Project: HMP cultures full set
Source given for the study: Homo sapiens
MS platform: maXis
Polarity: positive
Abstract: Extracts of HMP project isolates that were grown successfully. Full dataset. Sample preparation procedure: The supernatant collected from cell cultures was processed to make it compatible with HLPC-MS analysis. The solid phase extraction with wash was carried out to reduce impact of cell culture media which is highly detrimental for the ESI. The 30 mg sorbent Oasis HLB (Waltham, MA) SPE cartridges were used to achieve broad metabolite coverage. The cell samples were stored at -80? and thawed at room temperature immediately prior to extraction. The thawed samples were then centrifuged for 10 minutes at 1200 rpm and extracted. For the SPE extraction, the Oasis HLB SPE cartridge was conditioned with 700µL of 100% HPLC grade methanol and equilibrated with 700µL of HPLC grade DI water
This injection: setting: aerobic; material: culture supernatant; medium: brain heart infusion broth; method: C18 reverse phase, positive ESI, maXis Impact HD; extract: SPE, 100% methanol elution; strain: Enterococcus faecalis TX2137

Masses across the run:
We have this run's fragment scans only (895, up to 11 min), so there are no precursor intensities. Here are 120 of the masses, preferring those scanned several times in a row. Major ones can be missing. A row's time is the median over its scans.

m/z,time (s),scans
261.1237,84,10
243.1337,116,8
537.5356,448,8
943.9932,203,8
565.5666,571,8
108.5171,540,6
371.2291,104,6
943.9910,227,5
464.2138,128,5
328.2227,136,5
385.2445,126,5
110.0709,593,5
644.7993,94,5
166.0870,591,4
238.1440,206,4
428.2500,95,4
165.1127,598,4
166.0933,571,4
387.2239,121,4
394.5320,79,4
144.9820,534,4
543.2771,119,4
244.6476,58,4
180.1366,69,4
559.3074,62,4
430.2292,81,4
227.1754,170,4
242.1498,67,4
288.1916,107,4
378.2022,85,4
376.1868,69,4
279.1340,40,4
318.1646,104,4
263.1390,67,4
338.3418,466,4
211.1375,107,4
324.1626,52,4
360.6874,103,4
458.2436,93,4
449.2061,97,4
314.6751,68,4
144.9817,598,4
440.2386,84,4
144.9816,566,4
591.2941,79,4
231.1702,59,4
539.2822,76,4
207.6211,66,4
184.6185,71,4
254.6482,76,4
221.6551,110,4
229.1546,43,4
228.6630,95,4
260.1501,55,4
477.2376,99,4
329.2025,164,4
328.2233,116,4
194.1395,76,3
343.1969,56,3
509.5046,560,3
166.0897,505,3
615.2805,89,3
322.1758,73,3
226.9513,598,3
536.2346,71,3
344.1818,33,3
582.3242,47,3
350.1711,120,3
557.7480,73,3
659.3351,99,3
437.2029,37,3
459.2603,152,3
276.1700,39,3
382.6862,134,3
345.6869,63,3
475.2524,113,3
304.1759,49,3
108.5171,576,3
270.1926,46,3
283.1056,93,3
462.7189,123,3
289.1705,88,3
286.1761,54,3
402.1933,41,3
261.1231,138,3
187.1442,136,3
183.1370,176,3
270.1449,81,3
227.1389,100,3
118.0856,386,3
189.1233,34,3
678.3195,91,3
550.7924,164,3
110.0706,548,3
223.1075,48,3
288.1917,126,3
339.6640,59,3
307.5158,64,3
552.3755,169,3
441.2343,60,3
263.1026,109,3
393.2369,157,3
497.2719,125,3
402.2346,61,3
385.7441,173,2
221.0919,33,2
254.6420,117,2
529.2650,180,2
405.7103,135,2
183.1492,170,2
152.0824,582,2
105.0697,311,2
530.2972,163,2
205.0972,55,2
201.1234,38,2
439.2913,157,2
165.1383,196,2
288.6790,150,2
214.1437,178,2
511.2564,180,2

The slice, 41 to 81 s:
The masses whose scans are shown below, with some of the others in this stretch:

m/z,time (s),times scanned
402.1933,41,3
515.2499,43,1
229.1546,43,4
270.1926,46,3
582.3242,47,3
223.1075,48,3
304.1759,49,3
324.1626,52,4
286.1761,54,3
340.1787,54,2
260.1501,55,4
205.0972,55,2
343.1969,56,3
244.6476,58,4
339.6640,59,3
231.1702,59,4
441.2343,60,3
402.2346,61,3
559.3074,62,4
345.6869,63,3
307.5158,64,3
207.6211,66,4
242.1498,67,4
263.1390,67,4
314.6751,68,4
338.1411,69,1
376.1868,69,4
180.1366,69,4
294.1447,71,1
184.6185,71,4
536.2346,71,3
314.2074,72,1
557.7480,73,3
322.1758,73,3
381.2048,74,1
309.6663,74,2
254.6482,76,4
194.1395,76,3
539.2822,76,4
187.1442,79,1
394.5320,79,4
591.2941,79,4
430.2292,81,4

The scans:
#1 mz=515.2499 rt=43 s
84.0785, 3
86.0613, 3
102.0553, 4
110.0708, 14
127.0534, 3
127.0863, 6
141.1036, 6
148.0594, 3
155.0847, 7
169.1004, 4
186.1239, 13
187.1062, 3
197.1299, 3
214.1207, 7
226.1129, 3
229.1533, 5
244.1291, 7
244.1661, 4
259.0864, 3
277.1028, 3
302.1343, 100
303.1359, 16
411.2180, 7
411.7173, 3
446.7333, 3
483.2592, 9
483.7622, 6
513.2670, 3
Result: C21H35N6O9+; most likely C21H34N6O9 as [M+H]+. No structure assigned. (p = 0.90).
Peaks: 102.0553 C4H8NO2+; 110.0708 C5H8N3+; 127.0863 C6H11N2O+; 155.0847 C12H11+; 186.1239 C8H16N3O2+; 229.1533 C11H21N2O3+; 244.1291 C10H18N3O4+; 302.1343 C12H20N3O6+; 411.2180 C14H31N6O8+
Chance of each structure for C21H34N6O9 [M+H]+: 0.13 CC(C)C(NC(=O)C(N)CC(N)=O)C(=O)N1CCCC1C(=O)NCC(=O)NC(CCC(=O)O)C(=O)O (in silico); 0.87 other

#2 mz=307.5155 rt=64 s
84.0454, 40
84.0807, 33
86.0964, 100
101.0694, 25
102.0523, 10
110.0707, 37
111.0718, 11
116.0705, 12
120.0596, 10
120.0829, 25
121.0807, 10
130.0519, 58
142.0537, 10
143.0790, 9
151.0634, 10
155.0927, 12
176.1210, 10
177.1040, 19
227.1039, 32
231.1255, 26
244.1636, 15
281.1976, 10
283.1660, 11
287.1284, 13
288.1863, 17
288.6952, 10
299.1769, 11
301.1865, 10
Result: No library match. No formula scored well. Small ions: 86.0964 C5H12N+, 84.0807 C5H10N+, 84.0454 C4H6NO+. Commonly read as 86.0964 (leucine or isoleucine immonium), 84.0807 (lysine or pipecolate immonium), 84.0454 (glutamate or glutamine fragment), though other structures fit.

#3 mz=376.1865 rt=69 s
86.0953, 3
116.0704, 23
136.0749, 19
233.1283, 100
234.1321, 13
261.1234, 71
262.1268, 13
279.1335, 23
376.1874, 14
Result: [M+H]+ of C19H25N3O5; probably Pro-Tyr-Pro, O=C(NC(Cc1ccc(O)cc1)C(=O)N1CCCC1C(=O)O)C1CCCN1 or a near isomer. (p = 0.74).
Peaks: 116.0704 C5H10NO2+; 136.0749 C8H10NO+; 233.1283 C13H17N2O2+; 261.1234 C14H17N2O3+; 279.1335 C14H19N2O4+ loss of C5H7NO; 376.1874 C19H26N3O5+ (precursor)

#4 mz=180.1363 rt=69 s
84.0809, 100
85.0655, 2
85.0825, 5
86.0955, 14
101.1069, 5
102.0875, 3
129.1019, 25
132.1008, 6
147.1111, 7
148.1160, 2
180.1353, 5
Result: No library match. No formula scored well. Small ions: 86.0955 C5H12N+, 84.0809 C5H10N+. Commonly read as 84.0809 (lysine or pipecolate immonium), though other structures fit.

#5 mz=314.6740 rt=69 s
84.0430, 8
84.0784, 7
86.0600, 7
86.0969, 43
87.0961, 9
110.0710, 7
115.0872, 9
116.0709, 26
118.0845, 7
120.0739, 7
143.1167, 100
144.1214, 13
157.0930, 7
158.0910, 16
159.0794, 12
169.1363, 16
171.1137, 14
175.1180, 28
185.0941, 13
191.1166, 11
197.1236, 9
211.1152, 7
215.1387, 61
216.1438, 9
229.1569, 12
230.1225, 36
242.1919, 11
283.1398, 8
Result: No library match. No formula scored well. Small ions: 86.0969 C5H12N+, 86.0600 C4H8NO+. Commonly read as 86.0969 (leucine or isoleucine immonium), though other structures fit.

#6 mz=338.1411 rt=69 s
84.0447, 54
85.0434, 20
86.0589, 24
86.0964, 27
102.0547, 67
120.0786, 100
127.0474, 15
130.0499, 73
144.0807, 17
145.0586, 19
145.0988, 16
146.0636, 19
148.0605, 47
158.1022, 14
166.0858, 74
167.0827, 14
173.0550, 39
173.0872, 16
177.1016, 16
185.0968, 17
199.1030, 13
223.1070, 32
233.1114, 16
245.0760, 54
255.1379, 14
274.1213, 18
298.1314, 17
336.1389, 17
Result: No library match. No formula scored well. Small ions: 144.0807 C10H10N+, 130.0499 C5H8NO3+, 102.0547 C4H8NO2+, 86.0964 C5H12N+, 86.0589 C4H8NO+, 84.0447 C4H6NO+. Commonly read as 86.0964 (leucine or isoleucine immonium), 84.0447 (glutamate or glutamine fragment), though other structures fit.

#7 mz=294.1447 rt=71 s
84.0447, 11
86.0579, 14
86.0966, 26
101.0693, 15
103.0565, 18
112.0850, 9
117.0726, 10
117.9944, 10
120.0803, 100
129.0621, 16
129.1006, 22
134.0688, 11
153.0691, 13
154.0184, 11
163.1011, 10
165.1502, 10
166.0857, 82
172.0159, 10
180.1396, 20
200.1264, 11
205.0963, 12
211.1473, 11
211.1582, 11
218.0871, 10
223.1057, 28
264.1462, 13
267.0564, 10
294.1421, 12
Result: C14H20N3O4+; most likely C14H19N3O4 as [M+H]+. No structure assigned. (p = 0.79).
Peaks: 84.0447 C4H6NO+; 86.0966 C5H12N+; 120.0803 C8H10N+; 153.0691 C12H9+; 166.0857 C9H12NO2+; 200.1264 C10H18NO3+ loss of C4H2N2O; 205.0963 C11H13N2O2+ loss of C3H7NO2; 223.1057 C11H15N2O3+ loss of C3H5NO; 294.1421 C14H20N3O4+ (precursor)
Chance of each structure for C14H19N3O4 [M+H]+: 0.20 Ala-Gly-Phe, CC(N)C(=O)NCC(=O)NC(Cc1ccccc1)C(=O)O; 0.03 CNCC(=O)NCC(=O)NC(Cc1ccccc1)C(=O)O (in silico); 0.77 other

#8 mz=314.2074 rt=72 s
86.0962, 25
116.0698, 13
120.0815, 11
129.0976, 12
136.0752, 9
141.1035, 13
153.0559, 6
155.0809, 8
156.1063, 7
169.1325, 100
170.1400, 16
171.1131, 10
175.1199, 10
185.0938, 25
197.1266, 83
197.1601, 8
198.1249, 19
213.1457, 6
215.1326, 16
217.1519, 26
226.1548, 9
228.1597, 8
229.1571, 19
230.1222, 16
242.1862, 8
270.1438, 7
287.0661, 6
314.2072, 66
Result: Ion formula probably C15H28N3O4+. (p = 0.64).
Peaks: 86.0962 C5H12N+; 116.0698 C5H10NO2+; 120.0815 C8H10N+; 136.0752 C8H10NO+; 155.0809 C7H11N2O2+; 169.1325 C9H17N2O+; 171.1131 C8H15N2O2+; 197.1266 C10H17N2O2+; 226.1548 C11H20N3O2+ loss of C4H8O2; 228.1597 C12H22NO3+ loss of C3H6N2O; 229.1571 C14H19N3+•; 242.1862 C12H24N3O2+ loss of C3H4O2; 270.1438 C12H20N3O4+ loss of C3H8; 314.2072 C15H28N3O4+ (precursor)
Chance of each structure for C15H27N3O4 [M+H]+: 0.14 Pro-Val-Val, CC(C)C(NC(=O)C(NC(=O)C1CCCN1)C(C)C)C(=O)O; 0.03 CC=C(N)C(=O)NC(C(=O)NC(C(=O)O)C(C)C)C(C)CC (in silico); 0.83 other

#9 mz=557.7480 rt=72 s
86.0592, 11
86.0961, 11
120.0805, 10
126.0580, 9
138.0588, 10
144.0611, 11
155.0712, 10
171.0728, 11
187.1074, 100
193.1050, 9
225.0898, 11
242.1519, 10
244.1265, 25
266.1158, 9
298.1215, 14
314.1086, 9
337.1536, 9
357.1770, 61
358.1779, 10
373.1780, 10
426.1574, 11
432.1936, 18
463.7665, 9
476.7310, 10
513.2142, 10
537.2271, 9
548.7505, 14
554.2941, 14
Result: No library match. No formula scored well. Small ions: 120.0805 C8H10N+, 86.0961 C5H12N+, 86.0592 C4H8NO+.

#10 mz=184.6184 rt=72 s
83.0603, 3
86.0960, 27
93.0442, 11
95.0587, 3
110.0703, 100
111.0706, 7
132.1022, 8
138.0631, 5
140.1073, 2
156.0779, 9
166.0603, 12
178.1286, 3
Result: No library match. No formula scored well.

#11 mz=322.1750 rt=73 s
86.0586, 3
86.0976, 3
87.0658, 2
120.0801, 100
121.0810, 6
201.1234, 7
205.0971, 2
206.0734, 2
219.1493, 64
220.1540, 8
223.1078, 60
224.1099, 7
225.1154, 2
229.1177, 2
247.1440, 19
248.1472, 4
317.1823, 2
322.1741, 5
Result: [M+H]+ of C16H23N3O4; probably Val-Phe-Gly, CC(C)C(N)C(=O)NC(Cc1ccccc1)C(=O)NCC(=O)O or a near isomer. (p = 0.78). Likely class: Polypeptides.
Peaks: 120.0801 C8H10N+; 201.1234 C9H17N2O3+; 219.1493 C13H19N2O+; 223.1078 C11H15N2O3+ loss of C5H9NO; 247.1440 C14H19N2O2+ loss of C2H5NO2; 322.1741 C16H24N3O4+ (precursor)

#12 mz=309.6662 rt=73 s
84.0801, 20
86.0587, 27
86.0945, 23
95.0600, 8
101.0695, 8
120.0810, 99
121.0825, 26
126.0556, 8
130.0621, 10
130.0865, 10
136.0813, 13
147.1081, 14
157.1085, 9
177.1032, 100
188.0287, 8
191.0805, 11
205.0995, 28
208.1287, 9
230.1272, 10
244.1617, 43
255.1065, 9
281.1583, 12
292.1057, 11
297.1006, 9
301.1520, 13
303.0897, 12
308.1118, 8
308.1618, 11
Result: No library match. No formula scored well. Small ions: 101.0695 C4H9N2O+, 95.0600 C5H7N2+, 86.0587 C4H8NO+, 84.0801 C5H10N+. Commonly read as 84.0801 (lysine or pipecolate immonium), though other structures fit.

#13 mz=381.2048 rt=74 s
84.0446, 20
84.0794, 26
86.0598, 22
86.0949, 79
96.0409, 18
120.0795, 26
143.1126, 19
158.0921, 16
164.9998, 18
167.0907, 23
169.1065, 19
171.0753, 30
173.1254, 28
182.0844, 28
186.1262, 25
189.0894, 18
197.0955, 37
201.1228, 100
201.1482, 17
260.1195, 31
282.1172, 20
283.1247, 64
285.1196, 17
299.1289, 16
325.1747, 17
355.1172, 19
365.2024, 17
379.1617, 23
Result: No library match. No formula scored well. Small ions: 86.0598 C4H8NO+, 84.0794 C5H10N+, 84.0446 C4H6NO+. Commonly read as 84.0794 (lysine or pipecolate immonium), 84.0446 (glutamate or glutamine fragment), though other structures fit.

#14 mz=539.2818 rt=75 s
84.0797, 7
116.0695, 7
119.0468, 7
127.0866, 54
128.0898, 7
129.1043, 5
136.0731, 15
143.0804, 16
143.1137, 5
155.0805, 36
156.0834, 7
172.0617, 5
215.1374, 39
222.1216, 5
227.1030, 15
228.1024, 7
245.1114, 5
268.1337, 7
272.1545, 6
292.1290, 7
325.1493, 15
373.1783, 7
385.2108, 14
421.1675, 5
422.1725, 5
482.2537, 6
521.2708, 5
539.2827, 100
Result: C24H39N6O8+; most likely C24H38N6O8 as [M+H]+. No structure assigned. (p = 0.92). Likely class: Polypeptides. This scan alone may not settle the call.
Peaks: 84.0797 C5H10N+; 116.0695 C5H10NO2+; 119.0468 C6H5N3+•; 127.0866 C6H11N2O+; 143.0804 C6H11N2O2+; 155.0805 C7H11N2O2+; 172.0617 C8H6N5+; 215.1374 C10H19N2O3+; 228.1024 C14H14NO2+; 245.1114 C10H17N2O5+; 268.1337 C17H18NO2+; 272.1545 C7H22N5O6+; 292.1290 C14H18N3O4+; 325.1493 C14H21N4O5+; 373.1783 C23H23N3O2+•; 385.2108 C22H29N2O4+; 421.1675 C19H25N4O7+; 521.2708 C24H37N6O7+ loss of H2O; 539.2827 C24H39N6O8+ (precursor)
Chance of each structure for C24H38N6O8 [M+H]+: 0.18 CC(C)C(NC(=O)C1CCCN1C(=O)CNC(=O)C1CC(O)CN1C(=O)C1CCCN1C(=O)CN)C(=O)O (in silico); 0.82 other

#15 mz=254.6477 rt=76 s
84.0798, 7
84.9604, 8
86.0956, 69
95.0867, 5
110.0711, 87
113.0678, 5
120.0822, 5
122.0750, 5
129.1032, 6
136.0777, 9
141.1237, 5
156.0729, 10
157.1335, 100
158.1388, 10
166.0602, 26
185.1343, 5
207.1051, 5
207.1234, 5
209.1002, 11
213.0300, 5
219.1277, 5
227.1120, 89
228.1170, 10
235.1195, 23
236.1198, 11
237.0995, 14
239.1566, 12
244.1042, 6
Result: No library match. No formula scored well.

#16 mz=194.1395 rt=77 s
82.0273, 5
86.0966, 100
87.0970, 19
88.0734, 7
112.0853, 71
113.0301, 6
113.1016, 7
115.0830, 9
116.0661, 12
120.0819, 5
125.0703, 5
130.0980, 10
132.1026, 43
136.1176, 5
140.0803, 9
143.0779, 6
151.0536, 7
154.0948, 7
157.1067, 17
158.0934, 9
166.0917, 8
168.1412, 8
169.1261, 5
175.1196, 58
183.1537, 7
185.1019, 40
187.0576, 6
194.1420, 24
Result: C8H20NO4+; most likely C8H19NO4 as [M+H]+. No structure assigned. This scan alone may not settle the call. (p = 0.71).
Peaks: 82.0273 C4H4NO+; 86.0966 C5H12N+; 132.1026 C6H14NO2+ loss of C2H6O2

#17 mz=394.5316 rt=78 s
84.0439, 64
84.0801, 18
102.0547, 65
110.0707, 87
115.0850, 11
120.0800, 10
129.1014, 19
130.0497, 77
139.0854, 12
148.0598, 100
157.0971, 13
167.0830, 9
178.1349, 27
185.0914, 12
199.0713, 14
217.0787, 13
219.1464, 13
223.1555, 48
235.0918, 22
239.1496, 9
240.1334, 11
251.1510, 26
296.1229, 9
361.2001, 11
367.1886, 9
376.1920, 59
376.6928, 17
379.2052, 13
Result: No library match. No formula scored well. Small ions: 130.0497 C5H8NO3+, 120.0800 C8H10N+, 102.0547 C4H8NO2+, 84.0801 C5H10N+, 84.0439 C4H6NO+. Commonly read as 84.0801 (lysine or pipecolate immonium), 84.0439 (glutamate or glutamine fragment), though other structures fit.

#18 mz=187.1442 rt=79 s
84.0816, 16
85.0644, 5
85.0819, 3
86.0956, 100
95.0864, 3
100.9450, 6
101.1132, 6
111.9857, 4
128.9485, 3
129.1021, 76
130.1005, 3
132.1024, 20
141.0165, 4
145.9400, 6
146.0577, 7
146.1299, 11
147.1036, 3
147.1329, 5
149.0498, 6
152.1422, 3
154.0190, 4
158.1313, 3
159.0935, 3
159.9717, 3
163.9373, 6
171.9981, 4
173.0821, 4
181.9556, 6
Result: C9H19N2O2+; most likely C9H18N2O2 as [M+H]+. No structure assigned. (p = 0.73).
Peaks: 84.0816 C5H10N+; 85.0644 C5H9O+; 86.0956 C5H12N+; 129.1021 C6H13N2O+ loss of C3H6O; 132.1024 C6H14NO2+ loss of C3H5N

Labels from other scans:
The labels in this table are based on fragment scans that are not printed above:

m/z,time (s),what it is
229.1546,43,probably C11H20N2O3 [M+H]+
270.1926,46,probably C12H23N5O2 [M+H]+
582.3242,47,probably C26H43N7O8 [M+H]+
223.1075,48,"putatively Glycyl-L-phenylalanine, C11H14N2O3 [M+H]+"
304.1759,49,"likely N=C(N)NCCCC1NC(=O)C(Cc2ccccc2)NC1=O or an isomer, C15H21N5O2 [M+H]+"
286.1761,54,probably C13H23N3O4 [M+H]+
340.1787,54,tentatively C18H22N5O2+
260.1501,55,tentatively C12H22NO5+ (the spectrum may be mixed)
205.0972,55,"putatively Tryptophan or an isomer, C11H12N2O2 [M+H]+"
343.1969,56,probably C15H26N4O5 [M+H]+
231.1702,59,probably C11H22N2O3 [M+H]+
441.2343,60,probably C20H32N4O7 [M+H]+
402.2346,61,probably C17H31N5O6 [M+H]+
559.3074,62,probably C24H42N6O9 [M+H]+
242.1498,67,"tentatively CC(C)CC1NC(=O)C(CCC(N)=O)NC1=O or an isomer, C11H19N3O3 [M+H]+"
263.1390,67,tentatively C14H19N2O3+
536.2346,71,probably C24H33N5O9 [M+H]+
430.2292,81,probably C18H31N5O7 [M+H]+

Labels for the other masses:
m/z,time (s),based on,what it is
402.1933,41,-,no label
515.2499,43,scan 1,probably C21H34N6O9 [M+H]+
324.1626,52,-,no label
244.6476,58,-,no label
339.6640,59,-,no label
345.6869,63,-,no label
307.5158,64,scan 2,no label
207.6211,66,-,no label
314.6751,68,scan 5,no label
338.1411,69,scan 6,no label
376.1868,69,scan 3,"likely Pro-Tyr-Pro or an isomer, C19H25N3O5 [M+H]+"
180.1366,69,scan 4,no label
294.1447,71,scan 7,probably C14H19N3O4 [M+H]+
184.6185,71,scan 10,no label
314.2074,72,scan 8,tentatively C15H28N3O4+
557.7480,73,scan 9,no label
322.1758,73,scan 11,"likely Val-Phe-Gly or an isomer, C16H23N3O4 [M+H]+"
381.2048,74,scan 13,no label
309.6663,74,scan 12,no label
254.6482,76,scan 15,no label
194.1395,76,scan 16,probably C8H19NO4 [M+H]+
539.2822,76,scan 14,probably C24H38N6O8 [M+H]+
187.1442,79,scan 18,probably C9H18N2O2 [M+H]+
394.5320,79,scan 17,no label
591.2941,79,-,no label